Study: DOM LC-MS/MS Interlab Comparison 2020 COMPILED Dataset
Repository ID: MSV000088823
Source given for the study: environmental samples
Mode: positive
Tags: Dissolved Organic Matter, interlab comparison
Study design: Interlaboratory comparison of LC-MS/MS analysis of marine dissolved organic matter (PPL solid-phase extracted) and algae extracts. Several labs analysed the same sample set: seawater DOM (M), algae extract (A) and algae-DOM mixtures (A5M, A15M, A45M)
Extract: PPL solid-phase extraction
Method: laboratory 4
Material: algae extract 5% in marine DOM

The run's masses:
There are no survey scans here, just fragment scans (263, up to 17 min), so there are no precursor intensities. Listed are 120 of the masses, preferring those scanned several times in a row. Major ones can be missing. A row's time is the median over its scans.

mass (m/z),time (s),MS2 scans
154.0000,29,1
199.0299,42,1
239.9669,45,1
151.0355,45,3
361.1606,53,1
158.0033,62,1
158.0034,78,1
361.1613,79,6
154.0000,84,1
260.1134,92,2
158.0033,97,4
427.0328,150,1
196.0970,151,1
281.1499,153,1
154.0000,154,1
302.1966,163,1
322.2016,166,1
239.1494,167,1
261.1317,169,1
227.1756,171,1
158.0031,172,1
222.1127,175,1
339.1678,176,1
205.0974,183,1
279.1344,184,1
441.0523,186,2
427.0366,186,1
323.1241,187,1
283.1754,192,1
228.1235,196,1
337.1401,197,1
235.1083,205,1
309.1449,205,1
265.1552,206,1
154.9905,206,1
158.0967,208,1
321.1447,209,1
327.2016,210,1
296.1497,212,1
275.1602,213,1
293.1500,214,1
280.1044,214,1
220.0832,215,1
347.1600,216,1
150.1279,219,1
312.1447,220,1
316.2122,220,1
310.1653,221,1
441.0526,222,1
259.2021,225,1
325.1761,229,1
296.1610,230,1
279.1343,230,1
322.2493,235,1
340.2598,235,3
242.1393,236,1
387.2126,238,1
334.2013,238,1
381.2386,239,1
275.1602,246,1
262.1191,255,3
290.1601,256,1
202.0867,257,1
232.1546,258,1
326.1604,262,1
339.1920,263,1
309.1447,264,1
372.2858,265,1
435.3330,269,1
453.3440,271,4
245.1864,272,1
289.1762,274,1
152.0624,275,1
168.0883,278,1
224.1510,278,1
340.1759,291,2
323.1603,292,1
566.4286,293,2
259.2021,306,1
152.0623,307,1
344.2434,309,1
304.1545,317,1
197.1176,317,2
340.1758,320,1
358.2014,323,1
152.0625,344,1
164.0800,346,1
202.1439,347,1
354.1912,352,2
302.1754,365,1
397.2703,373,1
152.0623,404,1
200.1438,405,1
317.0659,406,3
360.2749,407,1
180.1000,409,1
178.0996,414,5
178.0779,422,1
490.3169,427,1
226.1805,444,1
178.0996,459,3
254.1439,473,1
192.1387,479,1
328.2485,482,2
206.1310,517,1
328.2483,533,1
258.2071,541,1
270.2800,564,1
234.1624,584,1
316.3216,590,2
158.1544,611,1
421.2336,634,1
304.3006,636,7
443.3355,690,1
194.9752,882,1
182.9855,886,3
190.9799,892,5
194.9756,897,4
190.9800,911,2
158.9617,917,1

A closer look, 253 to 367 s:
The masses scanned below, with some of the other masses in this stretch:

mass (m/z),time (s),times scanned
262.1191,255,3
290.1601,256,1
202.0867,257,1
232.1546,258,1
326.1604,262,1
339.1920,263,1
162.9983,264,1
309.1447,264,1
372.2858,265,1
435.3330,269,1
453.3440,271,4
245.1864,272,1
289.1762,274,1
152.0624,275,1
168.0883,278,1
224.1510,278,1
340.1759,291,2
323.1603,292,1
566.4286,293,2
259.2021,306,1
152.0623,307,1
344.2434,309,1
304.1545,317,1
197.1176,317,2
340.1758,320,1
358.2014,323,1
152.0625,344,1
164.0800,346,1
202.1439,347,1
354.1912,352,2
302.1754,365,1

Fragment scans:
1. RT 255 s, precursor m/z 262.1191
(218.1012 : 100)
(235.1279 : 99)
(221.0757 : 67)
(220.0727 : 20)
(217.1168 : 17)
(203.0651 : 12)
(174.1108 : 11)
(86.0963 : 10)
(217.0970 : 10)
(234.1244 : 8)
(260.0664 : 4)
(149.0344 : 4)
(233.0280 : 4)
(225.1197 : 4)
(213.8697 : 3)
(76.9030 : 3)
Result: Ion formula probably C13H16N3O3+. Much of the strong signal is not assigned to this ion.

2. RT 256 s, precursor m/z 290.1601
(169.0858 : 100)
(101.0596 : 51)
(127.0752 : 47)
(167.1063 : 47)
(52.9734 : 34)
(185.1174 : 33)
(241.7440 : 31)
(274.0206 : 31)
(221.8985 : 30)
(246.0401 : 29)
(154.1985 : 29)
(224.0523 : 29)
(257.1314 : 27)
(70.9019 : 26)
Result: C13H24NO6+; most likely C13H20O6 as [M+NH4]+. No structure assigned. This scan alone may not settle the call.
Structure candidates for C13H20O6 [M+NH4]+, most likely first:
  6,8-dioxotridecanedioic acid, O=C(O)CCCCC(=O)CC(=O)CCCCC(=O)O (4%)
  CCC1CC(=O)OC(C)CC(=O)OC(C)CC(=O)O1 (3%)
  CC(C)(CC(=O)CC(=O)CC(C)(C)C(=O)O)C(=O)O (in silico) (3%)
  other (90%)
Peak formulas, by exact mass:
  101.0596 C5H9O2+
  127.0752 C7H11O2+
  167.1063 C10H15O2+
  169.0858 C9H13O3+
  185.1174 C10H17O3+

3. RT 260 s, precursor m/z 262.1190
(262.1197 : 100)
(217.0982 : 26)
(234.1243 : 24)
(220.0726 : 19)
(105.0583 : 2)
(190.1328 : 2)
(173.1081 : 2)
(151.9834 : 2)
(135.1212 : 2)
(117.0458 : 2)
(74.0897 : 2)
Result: [M+H]+ of C13H15N3O3, probably Imazapyr, CC(C)C1(C)NC(c2ncccc2C(=O)O)=NC1=O. Class: Carboxylic acids and derivatives.
Structure candidates for C13H15N3O3 [M+H]+, most likely first:
  Imazapyr, CC(C)C1(C)NC(c2ncccc2C(=O)O)=NC1=O (82%)
  other (18%)
Peak formulas, by exact mass:
  117.0458 C7H5N2+
  173.1081 C11H13N2+ loss of C2H3NO3
  217.0982 C12H13N2O2+ loss of CH3NO
  220.0726 C10H10N3O3+ loss of C3H6
  234.1243 C12H16N3O2+ loss of CO
  262.1197 C13H16N3O3+ (precursor)

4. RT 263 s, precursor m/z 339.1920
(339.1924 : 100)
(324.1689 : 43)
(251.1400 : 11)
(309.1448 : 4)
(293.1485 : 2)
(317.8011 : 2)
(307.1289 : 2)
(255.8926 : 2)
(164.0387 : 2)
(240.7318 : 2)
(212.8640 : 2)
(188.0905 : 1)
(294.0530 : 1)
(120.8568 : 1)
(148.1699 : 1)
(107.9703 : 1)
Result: Ion formula probably C17H27N2O5+.
Peak formulas, by exact mass:
  251.1400 C13H19N2O3+ loss of C4H8O2
  293.1485 C15H21N2O4+ loss of C2H6O
  309.1448 C15H21N2O5+ loss of C2H6
  324.1689 C16H24N2O5+•
  339.1924 C17H27N2O5+ (precursor)

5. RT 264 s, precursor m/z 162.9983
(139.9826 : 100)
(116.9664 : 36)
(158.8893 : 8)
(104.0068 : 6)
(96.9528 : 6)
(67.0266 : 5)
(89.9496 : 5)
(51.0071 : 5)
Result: Likely inorganic or metal-containing ion.

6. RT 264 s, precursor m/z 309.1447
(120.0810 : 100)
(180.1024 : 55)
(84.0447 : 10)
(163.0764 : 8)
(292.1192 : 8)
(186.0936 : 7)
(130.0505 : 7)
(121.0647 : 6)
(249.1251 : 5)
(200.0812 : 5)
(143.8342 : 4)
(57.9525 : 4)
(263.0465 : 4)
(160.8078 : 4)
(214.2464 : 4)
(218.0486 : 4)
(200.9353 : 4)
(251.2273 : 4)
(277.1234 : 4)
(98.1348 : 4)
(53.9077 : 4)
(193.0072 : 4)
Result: C15H21N2O5+; most likely C15H20N2O5 as [M+H]+. No structure assigned. Class: Carboxylic acids and derivatives. This scan alone may not settle the call.
Peak formulas, by exact mass:
  84.0447 C4H6NO+
  120.0810 C8H10N+
  121.0647 C8H9O+
  130.0505 C5H8NO3+
  163.0764 C10H11O2+
  180.1024 C10H14NO2+
  292.1192 C15H18NO5+ loss of NH3

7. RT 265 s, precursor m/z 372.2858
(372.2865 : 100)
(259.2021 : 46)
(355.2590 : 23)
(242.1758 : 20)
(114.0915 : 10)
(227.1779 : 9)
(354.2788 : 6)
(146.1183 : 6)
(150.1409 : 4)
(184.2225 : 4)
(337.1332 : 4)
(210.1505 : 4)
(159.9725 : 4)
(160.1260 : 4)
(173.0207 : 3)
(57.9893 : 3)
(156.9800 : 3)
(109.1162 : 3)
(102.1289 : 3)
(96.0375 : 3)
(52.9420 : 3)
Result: Ion formula probably C19H38N3O4+. This scan alone may not settle the call.
Peak formulas, by exact mass:
  114.0915 C6H12NO+
  146.1183 C7H16NO2+
  242.1758 C13H24NO3+
  259.2021 C13H27N2O3+
  355.2590 C19H35N2O4+ loss of NH3
  372.2865 C19H38N3O4+ (precursor)

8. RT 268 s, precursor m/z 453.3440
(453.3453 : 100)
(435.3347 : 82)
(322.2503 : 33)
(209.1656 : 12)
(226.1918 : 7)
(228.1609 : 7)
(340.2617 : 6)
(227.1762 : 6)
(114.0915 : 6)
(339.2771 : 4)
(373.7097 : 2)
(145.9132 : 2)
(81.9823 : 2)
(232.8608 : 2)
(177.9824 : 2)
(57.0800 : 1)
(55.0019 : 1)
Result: C24H45N4O4+; most likely C24H44N4O4 as [M+H]+. No structure assigned.
Structure candidates for C24H44N4O4 [M+H]+, most likely first:
  O=C1CCCCCNC(=O)CCCCCNC(=O)CCCCCNC(=O)CCCCCN1 (52%)
  other (48%)
Peak formulas, by exact mass:
  114.0915 C6H12NO+
  209.1656 C12H21N2O+
  226.1918 C12H24N3O+
  227.1762 C12H23N2O2+
  435.3347 C24H43N4O3+ loss of H2O
  453.3453 C24H45N4O4+ (precursor)

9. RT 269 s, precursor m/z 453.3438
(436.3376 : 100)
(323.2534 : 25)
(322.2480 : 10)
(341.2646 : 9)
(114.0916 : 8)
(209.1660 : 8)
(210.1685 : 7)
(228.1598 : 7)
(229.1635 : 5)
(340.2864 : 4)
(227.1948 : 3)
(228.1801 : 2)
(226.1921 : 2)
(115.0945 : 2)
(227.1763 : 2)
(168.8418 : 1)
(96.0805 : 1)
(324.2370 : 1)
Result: Ion formula probably C24H45N4O4+.

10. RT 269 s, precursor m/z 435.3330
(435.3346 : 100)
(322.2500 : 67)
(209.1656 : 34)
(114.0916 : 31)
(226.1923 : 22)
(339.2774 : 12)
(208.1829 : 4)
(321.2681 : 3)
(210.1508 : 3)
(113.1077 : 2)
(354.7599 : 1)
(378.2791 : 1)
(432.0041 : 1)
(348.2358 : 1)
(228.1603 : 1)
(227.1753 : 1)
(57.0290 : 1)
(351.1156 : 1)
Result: Comes out with scan 8, and together they fit one molecule, C24H44N4O4, as [M+H]+ there and [M+H-H2O]+ here. So this ion is probably C24H43N4O3+.
Peak formulas, by exact mass:
  114.0916 C6H12NO+
  209.1656 C12H21N2O+
  226.1923 C12H24N3O+
  322.2500 C18H32N3O2+
  435.3346 C24H43N4O3+ (precursor)

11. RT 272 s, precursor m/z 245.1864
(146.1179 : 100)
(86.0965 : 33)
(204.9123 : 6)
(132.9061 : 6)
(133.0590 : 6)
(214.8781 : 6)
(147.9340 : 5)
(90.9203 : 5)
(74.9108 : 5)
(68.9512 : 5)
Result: Ion formula probably C12H25N2O3+. Class: Carboxylic acids and derivatives.
Structure candidates for C12H24N2O3 [M+H]+, most likely first:
  H-Leu-Ile-OH, CCC(C)C(NC(=O)C(N)CC(C)C)C(=O)O (11%)
  methyl 2-(3-isobutylureido)-3-methylpentanoate, CCC(C)C(NC(=O)NCC(C)C)C(=O)OC (4%)
  other (85%)
Peak formulas, by exact mass:
  86.0965 C5H12N+
  146.1179 C7H16NO2+ loss of C5H9NO

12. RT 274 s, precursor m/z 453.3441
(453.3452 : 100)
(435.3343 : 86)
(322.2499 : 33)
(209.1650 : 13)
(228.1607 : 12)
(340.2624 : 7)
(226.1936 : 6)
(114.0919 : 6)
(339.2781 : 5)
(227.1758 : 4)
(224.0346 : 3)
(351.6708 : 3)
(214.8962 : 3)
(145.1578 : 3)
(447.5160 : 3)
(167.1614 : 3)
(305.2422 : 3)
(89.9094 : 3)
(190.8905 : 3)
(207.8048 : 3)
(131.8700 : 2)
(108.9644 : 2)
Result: C24H45N4O4+; most likely C24H44N4O4 as [M+H]+. No structure assigned.
Structure candidates for C24H44N4O4 [M+H]+, most likely first:
  O=C1CCCCCNC(=O)CCCCCNC(=O)CCCCCNC(=O)CCCCCN1 (51%)
  other (49%)
Peak formulas, by exact mass:
  114.0919 C6H12NO+
  209.1650 C12H21N2O+
  227.1758 C12H23N2O2+
  322.2499 C18H32N3O2+
  435.3343 C24H43N4O3+ loss of H2O
  453.3452 C24H45N4O4+ (precursor)

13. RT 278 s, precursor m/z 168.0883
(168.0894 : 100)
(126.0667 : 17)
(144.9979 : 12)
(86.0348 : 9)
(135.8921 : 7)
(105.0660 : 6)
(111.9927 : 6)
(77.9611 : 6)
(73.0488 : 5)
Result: Ion formula probably C6H10N5O+. This scan alone may not settle the call.

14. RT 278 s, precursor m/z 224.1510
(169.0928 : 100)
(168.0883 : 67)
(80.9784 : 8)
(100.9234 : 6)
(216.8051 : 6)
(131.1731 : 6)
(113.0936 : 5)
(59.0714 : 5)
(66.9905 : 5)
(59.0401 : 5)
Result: The ion is C10H18N5O+. This scan alone may not settle the call. Much of the strong signal is not assigned to this ion.

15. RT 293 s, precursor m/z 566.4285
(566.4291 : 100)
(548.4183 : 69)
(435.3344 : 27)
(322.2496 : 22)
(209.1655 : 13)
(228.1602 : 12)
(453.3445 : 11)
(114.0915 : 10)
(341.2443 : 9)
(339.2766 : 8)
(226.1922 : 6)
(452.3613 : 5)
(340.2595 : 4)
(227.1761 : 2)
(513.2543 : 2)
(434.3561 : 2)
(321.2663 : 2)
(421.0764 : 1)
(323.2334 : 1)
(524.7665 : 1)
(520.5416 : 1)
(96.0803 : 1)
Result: [M+H]+ of C30H55N5O5; best candidate, uncertain: O=C1CCCCCNC(=O)CCCCCNC(=O)CCCCCNC(=O)CCCCCNC(=O)CCCCCN1.
Structure candidates for C30H55N5O5 [M+H]+, most likely first:
  O=C1CCCCCNC(=O)CCCCCNC(=O)CCCCCNC(=O)CCCCCNC(=O)CCCCCN1 (57%)
  other (43%)
Peak formulas, by exact mass:
  114.0915 C6H12NO+
  209.1655 C12H21N2O+
  226.1922 C12H24N3O+
  228.1602 C12H22NO3+
  322.2496 C18H32N3O2+
  339.2766 C18H35N4O2+
  340.2595 C18H34N3O3+
  341.2443 C18H33N2O4+
  453.3445 C24H45N4O4+
  548.4183 C30H54N5O4+ loss of H2O
  566.4291 C30H56N5O5+ (precursor)

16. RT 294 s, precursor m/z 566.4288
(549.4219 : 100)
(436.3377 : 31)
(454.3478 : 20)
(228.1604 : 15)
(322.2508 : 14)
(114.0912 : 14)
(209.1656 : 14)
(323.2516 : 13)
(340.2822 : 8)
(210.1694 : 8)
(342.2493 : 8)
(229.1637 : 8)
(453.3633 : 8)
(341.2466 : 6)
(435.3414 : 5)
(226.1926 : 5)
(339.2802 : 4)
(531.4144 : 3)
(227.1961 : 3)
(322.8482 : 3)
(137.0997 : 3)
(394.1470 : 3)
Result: Ion formula probably C30H56N5O5+. This scan alone may not settle the call.

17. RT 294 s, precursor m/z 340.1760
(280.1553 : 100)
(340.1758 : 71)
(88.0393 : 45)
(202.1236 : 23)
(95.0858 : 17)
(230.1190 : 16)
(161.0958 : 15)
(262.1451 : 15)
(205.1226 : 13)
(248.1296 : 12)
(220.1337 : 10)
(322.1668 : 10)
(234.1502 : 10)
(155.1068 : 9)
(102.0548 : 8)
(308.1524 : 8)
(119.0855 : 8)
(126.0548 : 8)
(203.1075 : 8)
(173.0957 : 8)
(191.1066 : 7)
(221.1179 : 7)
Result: C17H26NO6+; most likely C17H25NO6 as [M+H]+. No structure assigned. Class: Carboxylic acids and derivatives.
Peak formulas, by exact mass:
  88.0393 C3H6NO2+
  95.0858 C7H11+
  102.0548 C4H8NO2+
  119.0855 C9H11+
  126.0548 C6H8NO2+
  155.1068 C9H15O2+
  161.0958 C11H13O+
  173.0957 C12H13O+
  191.1066 C12H15O2+
  202.1236 C13H16NO+
  203.1075 C13H15O2+
  205.1226 C13H17O2+
  220.1337 C13H18NO2+
  221.1179 C13H17O3+
  280.1553 C15H22NO4+ loss of C2H4O2
  340.1758 C17H26NO6+ (precursor)

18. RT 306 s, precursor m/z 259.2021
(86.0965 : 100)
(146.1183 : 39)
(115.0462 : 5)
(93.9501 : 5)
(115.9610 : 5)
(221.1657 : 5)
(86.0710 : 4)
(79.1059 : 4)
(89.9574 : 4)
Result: C13H27N2O3+; most likely C13H26N2O3 as [M+H]+. No structure assigned. Class: Carboxylic acids and derivatives.
Structure candidates for C13H26N2O3 [M+H]+, most likely first:
  Leu-leu-ome, COC(=O)C(CC(C)C)NC(=O)C(N)CC(C)C (25%)
  CCC(C)C(NC(=O)C(N)CC(C)C)C(=O)OC (in silico) (3%)
  methyl 2-(3-isopentylureido)-3-methylpentanoate, CCC(C)C(NC(=O)NCCC(C)C)C(=O)OC (3%)
  other (69%)
Peak formulas, by exact mass:
  86.0965 C5H12N+
  146.1183 C7H16NO2+

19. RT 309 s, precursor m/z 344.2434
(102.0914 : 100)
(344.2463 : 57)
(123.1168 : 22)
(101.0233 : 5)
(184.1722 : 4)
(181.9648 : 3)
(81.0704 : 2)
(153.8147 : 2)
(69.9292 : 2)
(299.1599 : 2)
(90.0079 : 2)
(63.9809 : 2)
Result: Candidate ion formulas, none certain: C18H34NO5+, score 0.71. If right, neutral C18H33NO5, [M+H]+. Under C18H34NO5+: peaks explained: 123.1168 C9H15+, 102.0914 C5H12NO+, 101.0233 C4H5O3+. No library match.

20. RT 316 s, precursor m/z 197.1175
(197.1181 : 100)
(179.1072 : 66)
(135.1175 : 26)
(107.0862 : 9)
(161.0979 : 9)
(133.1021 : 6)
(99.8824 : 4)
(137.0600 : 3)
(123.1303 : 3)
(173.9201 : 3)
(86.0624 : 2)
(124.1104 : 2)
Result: [M+H]+ of C11H16O3, probably Loliolide, CC1(C)CC(O)CC2(C)OC(=O)C=C12.
Structure candidates for C11H16O3 [M+H]+, most likely first:
  Loliolide, CC1(C)CC(O)CC2(C)OC(=O)C=C12 (80%)
  other (20%)
Peak formulas, by exact mass:
  107.0862 C8H11+ loss of C3H6O3
  133.1021 C10H13+ loss of CH2O2 + H2O
  135.1175 C10H15+ loss of CH2O3
  137.0600 C8H9O2+ loss of C3H8O
  179.1072 C11H15O2+ loss of H2O
  197.1181 C11H17O3+ (precursor)

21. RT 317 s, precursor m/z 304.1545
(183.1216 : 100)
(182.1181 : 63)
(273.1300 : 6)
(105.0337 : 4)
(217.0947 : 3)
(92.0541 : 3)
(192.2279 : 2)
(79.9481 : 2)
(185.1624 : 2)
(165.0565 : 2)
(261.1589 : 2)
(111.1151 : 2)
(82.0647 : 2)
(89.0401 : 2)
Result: [M+H]+ of C17H21NO4; best candidate, uncertain: Cocaine, COC(=O)C1C(OC(=O)c2ccccc2)CC2CCC1N2C. Much of the strong signal is not assigned to this ion.

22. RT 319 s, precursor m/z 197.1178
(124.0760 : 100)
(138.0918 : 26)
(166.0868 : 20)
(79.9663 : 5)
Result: Ion formula probably C11H17O3+. This scan alone may not settle the call. Much of the strong signal is not assigned to this ion.

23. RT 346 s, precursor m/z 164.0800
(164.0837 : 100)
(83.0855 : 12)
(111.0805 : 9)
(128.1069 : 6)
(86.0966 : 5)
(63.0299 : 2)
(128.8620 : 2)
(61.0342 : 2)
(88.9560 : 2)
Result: Fragments with one fitting formula: 111.0805 C7H11O+. No confident formula. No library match.

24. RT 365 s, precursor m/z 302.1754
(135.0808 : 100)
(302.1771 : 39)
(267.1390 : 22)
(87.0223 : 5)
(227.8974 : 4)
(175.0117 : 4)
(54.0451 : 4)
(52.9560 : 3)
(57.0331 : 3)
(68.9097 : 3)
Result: Ion formula probably C18H24NO3+.
Peak formulas, by exact mass:
  135.0808 C9H11O+
  267.1390 C18H19O2+ loss of H2O + NH3
  302.1771 C18H24NO3+ (precursor)

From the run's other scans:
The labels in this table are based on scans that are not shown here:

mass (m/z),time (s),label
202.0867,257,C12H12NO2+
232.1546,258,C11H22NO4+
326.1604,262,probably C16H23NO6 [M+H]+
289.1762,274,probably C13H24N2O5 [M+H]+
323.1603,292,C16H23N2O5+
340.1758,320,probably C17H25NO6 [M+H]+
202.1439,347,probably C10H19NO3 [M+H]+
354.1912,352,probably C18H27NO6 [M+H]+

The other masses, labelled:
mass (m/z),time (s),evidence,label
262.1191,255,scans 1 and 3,"likely Imazapyr, C13H15N3O3 [M+H]+"
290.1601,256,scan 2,probably C13H20O6 [M+NH4]+
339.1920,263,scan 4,tentatively C17H27N2O5+
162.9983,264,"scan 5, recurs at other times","probably an inorganic or metal-containing ion (perhaps background, or a peak's tail)"
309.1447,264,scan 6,probably C15H20N2O5 [M+H]+
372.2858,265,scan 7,tentatively C19H38N3O4+
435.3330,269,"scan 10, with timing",probably [M+H-H2O]+ of the molecule that gives 453.3440 (C24H44N4O4)
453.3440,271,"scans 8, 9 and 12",probably C24H44N4O4 [M+H]+
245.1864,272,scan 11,tentatively C12H25N2O3+
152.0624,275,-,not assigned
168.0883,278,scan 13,tentatively C6H10N5O+
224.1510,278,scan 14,probably C10H18N5O+ (the spectrum may be mixed)
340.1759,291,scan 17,probably C17H25NO6 [M+H]+
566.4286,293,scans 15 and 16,"tentatively O=C1CCCCCNC(=O)CCCCCNC(=O)CCCCCNC(=O)CCCCCNC(=O)CCCCCN1, C30H55N5O5 [M+H]+, usually a lab contaminant"
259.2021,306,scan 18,probably C13H26N2O3 [M+H]+
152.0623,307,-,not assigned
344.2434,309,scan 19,not assigned
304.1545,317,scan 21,"tentatively Cocaine, C17H21NO4 [M+H]+ (the spectrum may be mixed)"
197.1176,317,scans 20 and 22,"likely Loliolide, C11H16O3 [M+H]+"
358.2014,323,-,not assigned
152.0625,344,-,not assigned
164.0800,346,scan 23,not assigned
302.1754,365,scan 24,tentatively C18H24NO3+

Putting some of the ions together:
- At 271 s, 2 masses probably come from one molecule, C24H44N4O4: 453.3440 [M+H]+ and 435.3330 [M+H-H2O]+.